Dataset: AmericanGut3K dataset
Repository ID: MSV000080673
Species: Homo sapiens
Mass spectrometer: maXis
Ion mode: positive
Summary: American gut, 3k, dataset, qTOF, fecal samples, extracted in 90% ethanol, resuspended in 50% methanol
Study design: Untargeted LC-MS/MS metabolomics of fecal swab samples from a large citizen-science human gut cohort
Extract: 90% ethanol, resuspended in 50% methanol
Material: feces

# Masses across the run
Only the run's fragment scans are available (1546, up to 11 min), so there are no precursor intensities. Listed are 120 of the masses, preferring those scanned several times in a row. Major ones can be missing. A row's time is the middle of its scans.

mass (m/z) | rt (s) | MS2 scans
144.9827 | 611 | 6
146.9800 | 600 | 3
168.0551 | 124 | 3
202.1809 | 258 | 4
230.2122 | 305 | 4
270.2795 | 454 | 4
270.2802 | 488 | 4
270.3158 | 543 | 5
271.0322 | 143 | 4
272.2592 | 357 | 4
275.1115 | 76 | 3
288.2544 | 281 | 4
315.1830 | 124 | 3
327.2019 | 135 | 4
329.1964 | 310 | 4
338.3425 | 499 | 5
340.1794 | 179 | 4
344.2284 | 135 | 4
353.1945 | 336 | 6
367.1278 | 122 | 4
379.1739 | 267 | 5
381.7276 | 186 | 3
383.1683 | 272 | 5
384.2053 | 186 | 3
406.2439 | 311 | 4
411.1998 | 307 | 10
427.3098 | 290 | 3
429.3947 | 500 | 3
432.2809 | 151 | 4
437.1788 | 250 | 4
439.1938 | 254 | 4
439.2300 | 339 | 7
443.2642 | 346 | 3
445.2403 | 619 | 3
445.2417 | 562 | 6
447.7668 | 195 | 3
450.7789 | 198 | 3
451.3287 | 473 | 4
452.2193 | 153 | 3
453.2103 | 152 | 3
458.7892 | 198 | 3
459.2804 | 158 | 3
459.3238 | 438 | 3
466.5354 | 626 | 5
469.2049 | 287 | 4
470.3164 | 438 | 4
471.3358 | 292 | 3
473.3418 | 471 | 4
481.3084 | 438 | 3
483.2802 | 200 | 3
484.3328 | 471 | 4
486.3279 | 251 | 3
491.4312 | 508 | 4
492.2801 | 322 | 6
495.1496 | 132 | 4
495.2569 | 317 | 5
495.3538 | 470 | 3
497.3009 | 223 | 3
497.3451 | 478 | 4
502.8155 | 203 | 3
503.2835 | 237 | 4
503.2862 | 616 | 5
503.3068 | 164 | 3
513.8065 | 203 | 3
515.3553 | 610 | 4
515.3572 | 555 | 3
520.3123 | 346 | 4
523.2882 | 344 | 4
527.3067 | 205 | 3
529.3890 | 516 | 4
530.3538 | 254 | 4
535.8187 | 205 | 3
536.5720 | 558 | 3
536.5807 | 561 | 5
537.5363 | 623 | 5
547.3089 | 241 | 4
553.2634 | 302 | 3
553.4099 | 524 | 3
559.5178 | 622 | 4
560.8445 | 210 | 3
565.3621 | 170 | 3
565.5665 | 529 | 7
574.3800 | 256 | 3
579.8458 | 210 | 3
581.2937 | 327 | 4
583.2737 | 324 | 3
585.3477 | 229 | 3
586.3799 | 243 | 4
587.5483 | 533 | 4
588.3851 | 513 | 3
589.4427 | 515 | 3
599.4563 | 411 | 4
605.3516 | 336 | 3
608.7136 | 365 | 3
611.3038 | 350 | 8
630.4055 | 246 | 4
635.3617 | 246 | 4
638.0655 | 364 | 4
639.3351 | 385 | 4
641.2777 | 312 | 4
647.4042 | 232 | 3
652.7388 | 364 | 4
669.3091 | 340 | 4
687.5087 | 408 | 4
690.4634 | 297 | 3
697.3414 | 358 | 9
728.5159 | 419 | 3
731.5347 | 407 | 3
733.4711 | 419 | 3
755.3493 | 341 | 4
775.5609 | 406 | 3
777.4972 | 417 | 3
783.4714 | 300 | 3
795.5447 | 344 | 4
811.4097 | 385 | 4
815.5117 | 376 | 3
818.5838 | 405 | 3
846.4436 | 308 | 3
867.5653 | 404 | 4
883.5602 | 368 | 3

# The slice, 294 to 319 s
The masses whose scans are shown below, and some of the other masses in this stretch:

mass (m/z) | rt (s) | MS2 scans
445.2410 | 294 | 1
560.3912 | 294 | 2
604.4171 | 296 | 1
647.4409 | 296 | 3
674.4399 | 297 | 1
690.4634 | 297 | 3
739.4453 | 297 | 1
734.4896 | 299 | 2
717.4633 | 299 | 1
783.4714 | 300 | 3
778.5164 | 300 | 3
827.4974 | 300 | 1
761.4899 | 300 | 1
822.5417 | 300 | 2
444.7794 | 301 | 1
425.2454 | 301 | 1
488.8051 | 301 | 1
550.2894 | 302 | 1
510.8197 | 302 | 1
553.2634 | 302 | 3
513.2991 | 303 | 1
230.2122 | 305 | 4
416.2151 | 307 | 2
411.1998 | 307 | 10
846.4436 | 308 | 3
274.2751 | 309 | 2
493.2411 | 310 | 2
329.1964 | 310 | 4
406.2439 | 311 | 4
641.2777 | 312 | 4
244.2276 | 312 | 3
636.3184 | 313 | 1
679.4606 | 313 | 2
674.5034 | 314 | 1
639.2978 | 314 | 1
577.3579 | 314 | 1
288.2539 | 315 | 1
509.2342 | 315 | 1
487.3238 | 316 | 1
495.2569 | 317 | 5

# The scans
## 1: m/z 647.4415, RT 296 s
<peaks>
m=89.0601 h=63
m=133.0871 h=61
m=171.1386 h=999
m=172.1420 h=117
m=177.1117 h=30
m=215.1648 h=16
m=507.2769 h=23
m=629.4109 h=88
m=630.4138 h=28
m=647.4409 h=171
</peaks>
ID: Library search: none. No formula scored well. Fragments with one fitting formula: 171.1386 C10H19O2+, 89.0601 C4H9O2+.

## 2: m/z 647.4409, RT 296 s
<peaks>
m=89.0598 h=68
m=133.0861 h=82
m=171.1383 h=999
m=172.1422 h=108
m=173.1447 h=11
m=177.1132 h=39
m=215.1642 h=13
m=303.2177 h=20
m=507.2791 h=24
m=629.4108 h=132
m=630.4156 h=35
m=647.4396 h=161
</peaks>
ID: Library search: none. No formula scored well. Fragments with one fitting formula: 171.1383 C10H19O2+, 89.0598 C4H9O2+.

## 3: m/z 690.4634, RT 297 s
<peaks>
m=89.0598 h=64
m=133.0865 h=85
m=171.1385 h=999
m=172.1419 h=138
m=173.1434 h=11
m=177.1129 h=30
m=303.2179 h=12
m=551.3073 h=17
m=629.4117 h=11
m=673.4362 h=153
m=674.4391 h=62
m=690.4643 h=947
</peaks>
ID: [M+NH4]+ of C32H64O14, probably CCCCCCCC(=O)OCCOCCOCCOCCOCCOCCOCCOCCOCCOCCOCCOCCO. Class: Fatty Acyls.
Chance of each structure for C32H64O14 [M+NH4]+:
CCCCCCCC(=O)OCCOCCOCCOCCOCCOCCOCCOCCOCCOCCOCCOCCO: 0.78
other: 0.22
Assigned peaks:
m/z 690.4643 C32H68NO14+ (precursor)
m/z 673.4362 C32H65O14+ (loss of NH3)
m/z 171.1385 C10H19O2+
m/z 89.0598 C4H9O2+

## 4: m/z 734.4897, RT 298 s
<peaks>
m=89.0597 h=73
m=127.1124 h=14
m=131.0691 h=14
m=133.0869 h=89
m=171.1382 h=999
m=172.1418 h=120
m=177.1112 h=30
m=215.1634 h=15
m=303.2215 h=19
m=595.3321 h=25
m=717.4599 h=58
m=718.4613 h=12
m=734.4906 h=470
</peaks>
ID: [M+NH4]+ of C34H68O15, probably CCCCCCCC(=O)OCCOCCOCCOCCOCCOCCOCCOCCOCCOCCOCCOCCOCCO.
Chance of each structure for C34H68O15 [M+NH4]+:
CCCCCCCC(=O)OCCOCCOCCOCCOCCOCCOCCOCCOCCOCCOCCOCCOCCO: 0.74
CCCCC(CC)C(=O)OCCOCCOCCOCCOCCOCCOCCOCCOCCOCCOCCOCCOCCO: 0.04
other: 0.22
Assigned peaks:
m/z 734.4906 C34H72NO15+ (precursor)
m/z 717.4599 C34H69O15+ (loss of NH3)
m/z 171.1382 C10H19O2+
m/z 89.0597 C4H9O2+

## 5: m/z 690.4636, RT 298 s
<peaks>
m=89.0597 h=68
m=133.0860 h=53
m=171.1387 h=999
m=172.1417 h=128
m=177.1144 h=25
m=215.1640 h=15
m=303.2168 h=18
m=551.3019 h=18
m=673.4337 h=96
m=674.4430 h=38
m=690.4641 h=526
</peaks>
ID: Ion formula probably C32H68NO14+. This scan alone may not settle the call.

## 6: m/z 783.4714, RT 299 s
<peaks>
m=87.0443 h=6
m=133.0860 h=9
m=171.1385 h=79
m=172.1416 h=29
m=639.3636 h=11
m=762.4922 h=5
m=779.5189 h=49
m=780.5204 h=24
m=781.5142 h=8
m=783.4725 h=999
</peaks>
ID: Tentatively CCCCCCCC(=O)OCCOCCOCCOCCOCCOCCOCCOCCOCCOCCOCCOCCOCCOCCO (C36H72O16, [M+Na]+).

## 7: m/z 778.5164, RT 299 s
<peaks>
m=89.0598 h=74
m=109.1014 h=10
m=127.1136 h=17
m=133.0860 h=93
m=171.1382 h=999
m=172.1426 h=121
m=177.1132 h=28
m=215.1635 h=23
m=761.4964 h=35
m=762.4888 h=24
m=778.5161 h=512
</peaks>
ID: Elutes with scan 6, and the two masses fit one molecule, C36H72O16, as [M+Na]+ there and [M+NH4]+ here. [M+NH4]+ of C36H72O16, probably CCCCCCCC(=O)OCCOCCOCCOCCOCCOCCOCCOCCOCCOCCOCCOCCOCCOCCO.
Chance of each structure for C36H72O16 [M+NH4]+:
CCCCCCCC(=O)OCCOCCOCCOCCOCCOCCOCCOCCOCCOCCOCCOCCOCCOCCO: 0.72
CCCCC(CC)C(=O)OCCOCCOCCOCCOCCOCCOCCOCCOCCOCCOCCOCCOCCOCCO: 0.04
other: 0.24
Assigned peaks:
m/z 778.5161 C36H76NO16+ (precursor)
m/z 171.1382 C10H19O2+
m/z 89.0598 C4H9O2+

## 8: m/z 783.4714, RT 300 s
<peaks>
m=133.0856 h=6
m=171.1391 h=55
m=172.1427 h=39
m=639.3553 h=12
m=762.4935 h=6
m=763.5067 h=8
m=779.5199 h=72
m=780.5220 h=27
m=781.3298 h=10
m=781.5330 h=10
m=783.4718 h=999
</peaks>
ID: Appears at about the same time as scan 7, and together they fit one molecule, C36H72O16, as [M+NH4]+ there and [M+Na]+ here. So this ion is probably C36H72NaO16+.

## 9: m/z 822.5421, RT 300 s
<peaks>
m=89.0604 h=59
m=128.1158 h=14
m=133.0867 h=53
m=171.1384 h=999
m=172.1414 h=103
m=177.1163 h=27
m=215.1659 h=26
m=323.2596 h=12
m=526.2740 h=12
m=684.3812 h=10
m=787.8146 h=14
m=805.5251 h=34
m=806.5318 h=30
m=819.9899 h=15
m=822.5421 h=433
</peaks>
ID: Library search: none. No formula scored well. Fragments with one fitting formula: 171.1384 C10H19O2+, 89.0604 C4H9O2+.

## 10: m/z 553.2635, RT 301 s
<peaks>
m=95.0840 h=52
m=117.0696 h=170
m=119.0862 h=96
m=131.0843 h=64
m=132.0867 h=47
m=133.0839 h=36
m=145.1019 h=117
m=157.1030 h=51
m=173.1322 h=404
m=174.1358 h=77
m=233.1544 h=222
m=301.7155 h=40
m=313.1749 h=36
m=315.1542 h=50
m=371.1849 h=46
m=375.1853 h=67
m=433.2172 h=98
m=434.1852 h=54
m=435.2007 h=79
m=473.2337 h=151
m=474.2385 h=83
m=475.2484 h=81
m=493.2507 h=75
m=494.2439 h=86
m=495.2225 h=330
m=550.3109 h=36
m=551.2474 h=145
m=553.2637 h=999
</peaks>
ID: Ion formula probably C26H42NaO11+. This scan alone may not settle the call.
Assigned peaks:
m/z 553.2637 C26H42NaO11+ (precursor)
m/z 473.2337 C21H38NaO10+ (loss of C5H4O)
m/z 433.2172 C22H34NaO7+ (loss of C4H8O4)
m/z 375.1853 C14H31O11+ (loss of C12H11Na)
m/z 315.1542 C17H24NaO4+
m/z 313.1749 C18H26NaO3+
m/z 233.1544 C15H21O2+
m/z 173.1322 C13H17+
m/z 131.0843 C10H11+
m/z 119.0862 C9H11+
m/z 117.0696 C9H9+

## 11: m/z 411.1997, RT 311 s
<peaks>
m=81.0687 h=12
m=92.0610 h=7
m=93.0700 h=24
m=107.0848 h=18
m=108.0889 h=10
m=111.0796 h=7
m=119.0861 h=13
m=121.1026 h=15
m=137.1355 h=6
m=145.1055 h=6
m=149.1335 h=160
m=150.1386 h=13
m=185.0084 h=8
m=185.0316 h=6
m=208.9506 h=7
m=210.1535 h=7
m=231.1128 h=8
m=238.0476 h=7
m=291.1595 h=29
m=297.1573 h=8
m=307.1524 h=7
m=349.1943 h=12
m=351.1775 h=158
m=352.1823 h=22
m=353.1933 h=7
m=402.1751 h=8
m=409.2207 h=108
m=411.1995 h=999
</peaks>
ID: C19H32NaO8+; most likely C19H32O8 as [M+Na]+. No structure assigned.

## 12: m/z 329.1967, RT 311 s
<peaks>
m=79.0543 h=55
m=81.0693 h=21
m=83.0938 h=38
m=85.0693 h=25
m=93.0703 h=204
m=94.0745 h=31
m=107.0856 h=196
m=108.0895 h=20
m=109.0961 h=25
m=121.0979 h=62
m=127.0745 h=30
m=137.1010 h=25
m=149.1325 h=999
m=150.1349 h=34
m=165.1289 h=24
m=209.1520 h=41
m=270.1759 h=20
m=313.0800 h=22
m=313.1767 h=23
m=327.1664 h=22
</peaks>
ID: C17H29O6+; most likely C17H28O6 as [M+H]+. No structure assigned. Class: Carboxylic acids and derivatives.
Assigned peaks:
m/z 209.1520 C13H21O2+ (loss of C4H8O4)
m/z 149.1325 C11H17+ (loss of C6H12O6)
m/z 107.0856 C8H11+
m/z 93.0703 C7H9+
m/z 79.0543 C6H7+

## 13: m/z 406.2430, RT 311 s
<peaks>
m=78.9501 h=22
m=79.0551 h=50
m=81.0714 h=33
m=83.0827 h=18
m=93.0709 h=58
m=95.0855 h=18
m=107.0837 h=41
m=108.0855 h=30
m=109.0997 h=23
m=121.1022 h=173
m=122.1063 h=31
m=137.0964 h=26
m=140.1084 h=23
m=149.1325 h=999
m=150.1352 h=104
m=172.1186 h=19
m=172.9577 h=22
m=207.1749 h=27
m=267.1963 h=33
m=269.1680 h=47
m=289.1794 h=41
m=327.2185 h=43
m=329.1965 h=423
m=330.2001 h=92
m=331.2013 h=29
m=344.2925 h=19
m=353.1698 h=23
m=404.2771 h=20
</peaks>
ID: Appears at about the same time as scan 11, and together they fit one molecule, C19H32O8, as [M+Na]+ there and [M+NH4]+ here. So this ion is probably C19H36NO8+.
Assigned peaks:
m/z 329.1965 C17H29O6+ (loss of C2H7NO2)
m/z 289.1794 C18H25O3+
m/z 149.1325 C11H17+
m/z 79.0551 C6H7+

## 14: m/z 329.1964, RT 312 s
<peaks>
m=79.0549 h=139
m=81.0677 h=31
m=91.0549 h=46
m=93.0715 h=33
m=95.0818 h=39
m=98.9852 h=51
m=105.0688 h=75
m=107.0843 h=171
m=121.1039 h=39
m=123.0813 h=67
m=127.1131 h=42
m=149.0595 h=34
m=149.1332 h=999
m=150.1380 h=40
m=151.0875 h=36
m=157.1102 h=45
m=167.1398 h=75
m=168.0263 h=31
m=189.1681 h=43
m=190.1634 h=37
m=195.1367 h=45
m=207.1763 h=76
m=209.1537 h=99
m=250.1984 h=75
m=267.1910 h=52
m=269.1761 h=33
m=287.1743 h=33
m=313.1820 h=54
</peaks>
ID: The ion is C17H29O6+. This scan alone may not settle the call.

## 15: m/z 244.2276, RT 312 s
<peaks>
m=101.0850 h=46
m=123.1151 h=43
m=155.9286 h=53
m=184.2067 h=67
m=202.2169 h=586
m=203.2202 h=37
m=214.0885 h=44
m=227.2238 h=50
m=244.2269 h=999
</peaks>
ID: The ion is C14H30NO2+. This scan alone may not settle the call.
Assigned peaks:
m/z 244.2269 C14H30NO2+ (precursor)
m/z 202.2169 C12H28NO+ (loss of C2H2O)
m/z 184.2067 C12H26N+ (loss of C2H4O2)

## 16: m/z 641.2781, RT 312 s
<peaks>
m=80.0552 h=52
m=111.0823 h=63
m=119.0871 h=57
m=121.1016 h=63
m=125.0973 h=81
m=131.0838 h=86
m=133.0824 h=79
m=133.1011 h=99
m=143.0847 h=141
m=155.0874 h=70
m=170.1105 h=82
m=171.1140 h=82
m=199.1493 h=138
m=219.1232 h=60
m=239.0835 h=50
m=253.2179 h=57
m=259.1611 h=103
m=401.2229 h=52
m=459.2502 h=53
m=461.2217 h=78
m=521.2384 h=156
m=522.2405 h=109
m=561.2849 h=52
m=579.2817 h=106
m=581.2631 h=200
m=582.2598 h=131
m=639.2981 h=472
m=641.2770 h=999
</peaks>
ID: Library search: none. No formula scored well. Fragments with one fitting formula: 143.0847 C11H11+, 121.1016 C9H13+.

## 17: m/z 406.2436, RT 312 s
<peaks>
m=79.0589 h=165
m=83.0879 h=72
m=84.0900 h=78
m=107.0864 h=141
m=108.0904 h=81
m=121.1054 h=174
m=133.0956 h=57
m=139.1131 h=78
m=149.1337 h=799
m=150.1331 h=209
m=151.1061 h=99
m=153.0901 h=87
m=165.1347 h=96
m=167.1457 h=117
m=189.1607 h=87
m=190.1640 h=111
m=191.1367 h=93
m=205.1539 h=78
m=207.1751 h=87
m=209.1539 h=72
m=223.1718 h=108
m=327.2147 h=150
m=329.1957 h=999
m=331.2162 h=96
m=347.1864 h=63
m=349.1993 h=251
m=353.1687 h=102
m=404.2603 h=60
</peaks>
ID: Appears at about the same time as scan 11, and the two masses fit one molecule, C19H32O8, as [M+Na]+ there and [M+NH4]+ here. That would make the ion C19H36NO8+.

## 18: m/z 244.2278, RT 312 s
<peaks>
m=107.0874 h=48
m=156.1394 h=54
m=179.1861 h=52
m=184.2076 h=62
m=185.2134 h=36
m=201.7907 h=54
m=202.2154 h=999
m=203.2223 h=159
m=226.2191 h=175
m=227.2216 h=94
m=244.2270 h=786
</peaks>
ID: Likely N-lauroylethanolamine, CCCCCCCCCCCC(=O)NCCO or a close isomer (C14H29NO2, [M+H]+). This scan alone may not settle the call.
Chance of each structure for C14H29NO2 [M+H]+:
N-lauroylethanolamine, CCCCCCCCCCCC(=O)NCCO: 0.31
other: 0.69
Assigned peaks:
m/z 244.2270 C14H30NO2+ (precursor)
m/z 202.2154 C12H28NO+ (loss of C2H2O)

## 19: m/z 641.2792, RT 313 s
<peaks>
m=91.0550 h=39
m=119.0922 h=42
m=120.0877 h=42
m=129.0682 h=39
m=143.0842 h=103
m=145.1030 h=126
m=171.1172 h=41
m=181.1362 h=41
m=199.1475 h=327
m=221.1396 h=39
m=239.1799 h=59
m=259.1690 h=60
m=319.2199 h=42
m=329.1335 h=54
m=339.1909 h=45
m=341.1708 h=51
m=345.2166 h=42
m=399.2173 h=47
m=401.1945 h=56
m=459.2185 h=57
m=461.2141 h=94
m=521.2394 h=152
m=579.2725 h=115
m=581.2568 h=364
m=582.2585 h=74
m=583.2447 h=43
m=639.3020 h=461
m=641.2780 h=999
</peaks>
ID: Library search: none. No formula scored well. Mass differences fit C2H4O2 to 581.2568, C6H12O6 to 461.2141. Fragments with one fitting formula: 171.1172 C13H15+, 91.0550 C7H7+.

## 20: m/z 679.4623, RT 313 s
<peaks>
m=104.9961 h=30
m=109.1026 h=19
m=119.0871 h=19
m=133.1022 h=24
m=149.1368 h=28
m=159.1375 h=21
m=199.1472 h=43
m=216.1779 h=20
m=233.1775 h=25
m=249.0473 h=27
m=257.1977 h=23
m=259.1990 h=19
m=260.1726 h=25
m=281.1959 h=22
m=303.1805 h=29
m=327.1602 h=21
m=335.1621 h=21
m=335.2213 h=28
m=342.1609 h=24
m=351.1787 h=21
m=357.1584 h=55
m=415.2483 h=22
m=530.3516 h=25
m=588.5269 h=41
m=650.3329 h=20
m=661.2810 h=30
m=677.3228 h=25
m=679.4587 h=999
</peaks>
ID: Ion formula probably C33H68NaO12+. Another ion of the same compound would help confirm this.

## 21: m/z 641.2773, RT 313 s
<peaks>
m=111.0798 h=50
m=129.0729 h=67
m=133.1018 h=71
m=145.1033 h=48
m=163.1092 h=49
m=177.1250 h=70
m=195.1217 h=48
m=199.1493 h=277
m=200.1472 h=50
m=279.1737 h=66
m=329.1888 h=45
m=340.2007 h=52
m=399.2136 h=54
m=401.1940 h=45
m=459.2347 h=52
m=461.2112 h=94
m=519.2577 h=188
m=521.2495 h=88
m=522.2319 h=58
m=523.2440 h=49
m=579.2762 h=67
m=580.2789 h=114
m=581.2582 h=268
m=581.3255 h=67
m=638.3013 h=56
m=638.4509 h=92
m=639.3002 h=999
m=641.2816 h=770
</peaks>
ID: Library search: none. No formula scored well. Mass differences fit C2H4O2 to 581.2582.

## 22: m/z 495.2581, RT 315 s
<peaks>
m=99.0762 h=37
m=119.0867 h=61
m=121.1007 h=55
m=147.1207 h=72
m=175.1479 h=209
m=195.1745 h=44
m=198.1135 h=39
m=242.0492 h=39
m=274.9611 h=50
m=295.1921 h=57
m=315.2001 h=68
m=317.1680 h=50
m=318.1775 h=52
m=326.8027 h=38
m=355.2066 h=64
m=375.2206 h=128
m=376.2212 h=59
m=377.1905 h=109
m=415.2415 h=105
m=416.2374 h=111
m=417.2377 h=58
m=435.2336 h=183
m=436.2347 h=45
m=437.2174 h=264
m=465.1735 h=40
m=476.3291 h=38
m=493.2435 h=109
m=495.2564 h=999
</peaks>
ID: Ion formula probably C24H40NaO9+. This scan alone may not settle the call.

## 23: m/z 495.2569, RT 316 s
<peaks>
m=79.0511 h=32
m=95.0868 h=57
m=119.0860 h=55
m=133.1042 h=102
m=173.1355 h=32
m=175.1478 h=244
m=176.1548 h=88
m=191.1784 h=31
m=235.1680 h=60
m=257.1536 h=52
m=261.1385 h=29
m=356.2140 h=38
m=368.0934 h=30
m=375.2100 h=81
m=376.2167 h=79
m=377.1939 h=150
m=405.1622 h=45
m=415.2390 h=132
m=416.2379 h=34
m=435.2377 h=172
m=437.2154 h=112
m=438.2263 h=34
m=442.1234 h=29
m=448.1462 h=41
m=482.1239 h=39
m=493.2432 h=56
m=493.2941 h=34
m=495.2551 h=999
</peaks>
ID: Ion formula probably C24H40NaO9+. This scan alone may not settle the call.

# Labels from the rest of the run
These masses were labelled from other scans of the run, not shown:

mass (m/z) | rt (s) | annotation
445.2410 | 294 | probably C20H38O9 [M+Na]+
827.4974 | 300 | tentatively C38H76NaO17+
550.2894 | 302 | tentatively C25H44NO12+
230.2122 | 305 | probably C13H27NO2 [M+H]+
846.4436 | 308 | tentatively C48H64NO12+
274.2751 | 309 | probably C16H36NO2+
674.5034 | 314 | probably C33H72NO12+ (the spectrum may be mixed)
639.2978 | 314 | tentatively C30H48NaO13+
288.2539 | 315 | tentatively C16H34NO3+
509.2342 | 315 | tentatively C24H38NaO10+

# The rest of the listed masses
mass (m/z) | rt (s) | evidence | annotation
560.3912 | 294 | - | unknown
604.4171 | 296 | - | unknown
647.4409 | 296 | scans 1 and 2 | unknown
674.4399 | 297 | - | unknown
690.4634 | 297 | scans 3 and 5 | likely CCCCCCCC(=O)OCCOCCOCCOCCOCCOCCOCCOCCOCCOCCOCCOCCO, C32H64O14 [M+NH4]+, usually a lab contaminant
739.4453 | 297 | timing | probably [M+Na]+ of the molecule that gives 734.4896 (C34H68O15), usually a lab contaminant
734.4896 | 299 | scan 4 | likely CCCCCCCC(=O)OCCOCCOCCOCCOCCOCCOCCOCCOCCOCCOCCOCCOCCO, C34H68O15 [M+NH4]+, usually a lab contaminant
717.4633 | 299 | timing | probably [M+H]+ of the molecule that gives 734.4896 (C34H68O15), usually a lab contaminant
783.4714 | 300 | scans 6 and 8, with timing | probably [M+Na]+ of the molecule that gives 778.5164 (C36H72O16), usually a lab contaminant
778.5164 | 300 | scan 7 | likely CCCCCCCC(=O)OCCOCCOCCOCCOCCOCCOCCOCCOCCOCCOCCOCCOCCOCCO, C36H72O16 [M+NH4]+, usually a lab contaminant
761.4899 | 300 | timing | probably [M+H]+ of the molecule that gives 778.5164 (C36H72O16), usually a lab contaminant
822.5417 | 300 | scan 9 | unknown
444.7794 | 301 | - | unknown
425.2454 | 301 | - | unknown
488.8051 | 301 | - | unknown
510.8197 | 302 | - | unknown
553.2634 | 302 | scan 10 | tentatively C26H42NaO11+
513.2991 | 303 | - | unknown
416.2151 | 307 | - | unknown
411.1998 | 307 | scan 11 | probably C19H32O8 [M+Na]+
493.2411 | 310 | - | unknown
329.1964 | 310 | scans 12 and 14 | probably C17H28O6 [M+H]+
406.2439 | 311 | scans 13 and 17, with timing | probably [M+NH4]+ of the molecule that gives 411.1998 (C19H32O8)
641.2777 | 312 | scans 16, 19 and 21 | unknown
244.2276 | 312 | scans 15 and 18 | likely N-lauroylethanolamine or an isomer, C14H29NO2 [M+H]+
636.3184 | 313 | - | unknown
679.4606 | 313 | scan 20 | tentatively C33H68NaO12+
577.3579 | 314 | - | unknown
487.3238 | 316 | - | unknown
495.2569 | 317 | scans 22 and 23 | tentatively C24H40NaO9+

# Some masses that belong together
- At 299 s, 3 masses probably come from one molecule, likely CCCCCCCC(=O)OCCOCCOCCOCCOCCOCCOCCOCCOCCOCCOCCOCCOCCO (C34H68O15), usually a lab contaminant: 734.4896 [M+NH4]+, 717.4633 [M+H]+ and 739.4453 [M+Na]+.
- At 300 s, 3 masses probably come from one molecule, likely CCCCCCCC(=O)OCCOCCOCCOCCOCCOCCOCCOCCOCCOCCOCCOCCOCCOCCO (C36H72O16), usually a lab contaminant: 778.5164 [M+NH4]+, 761.4899 [M+H]+ and 783.4714 [M+Na]+.
- At 307 s, 2 masses probably come from one molecule, C19H32O8: 411.1998 [M+Na]+ and 406.2439 [M+NH4]+.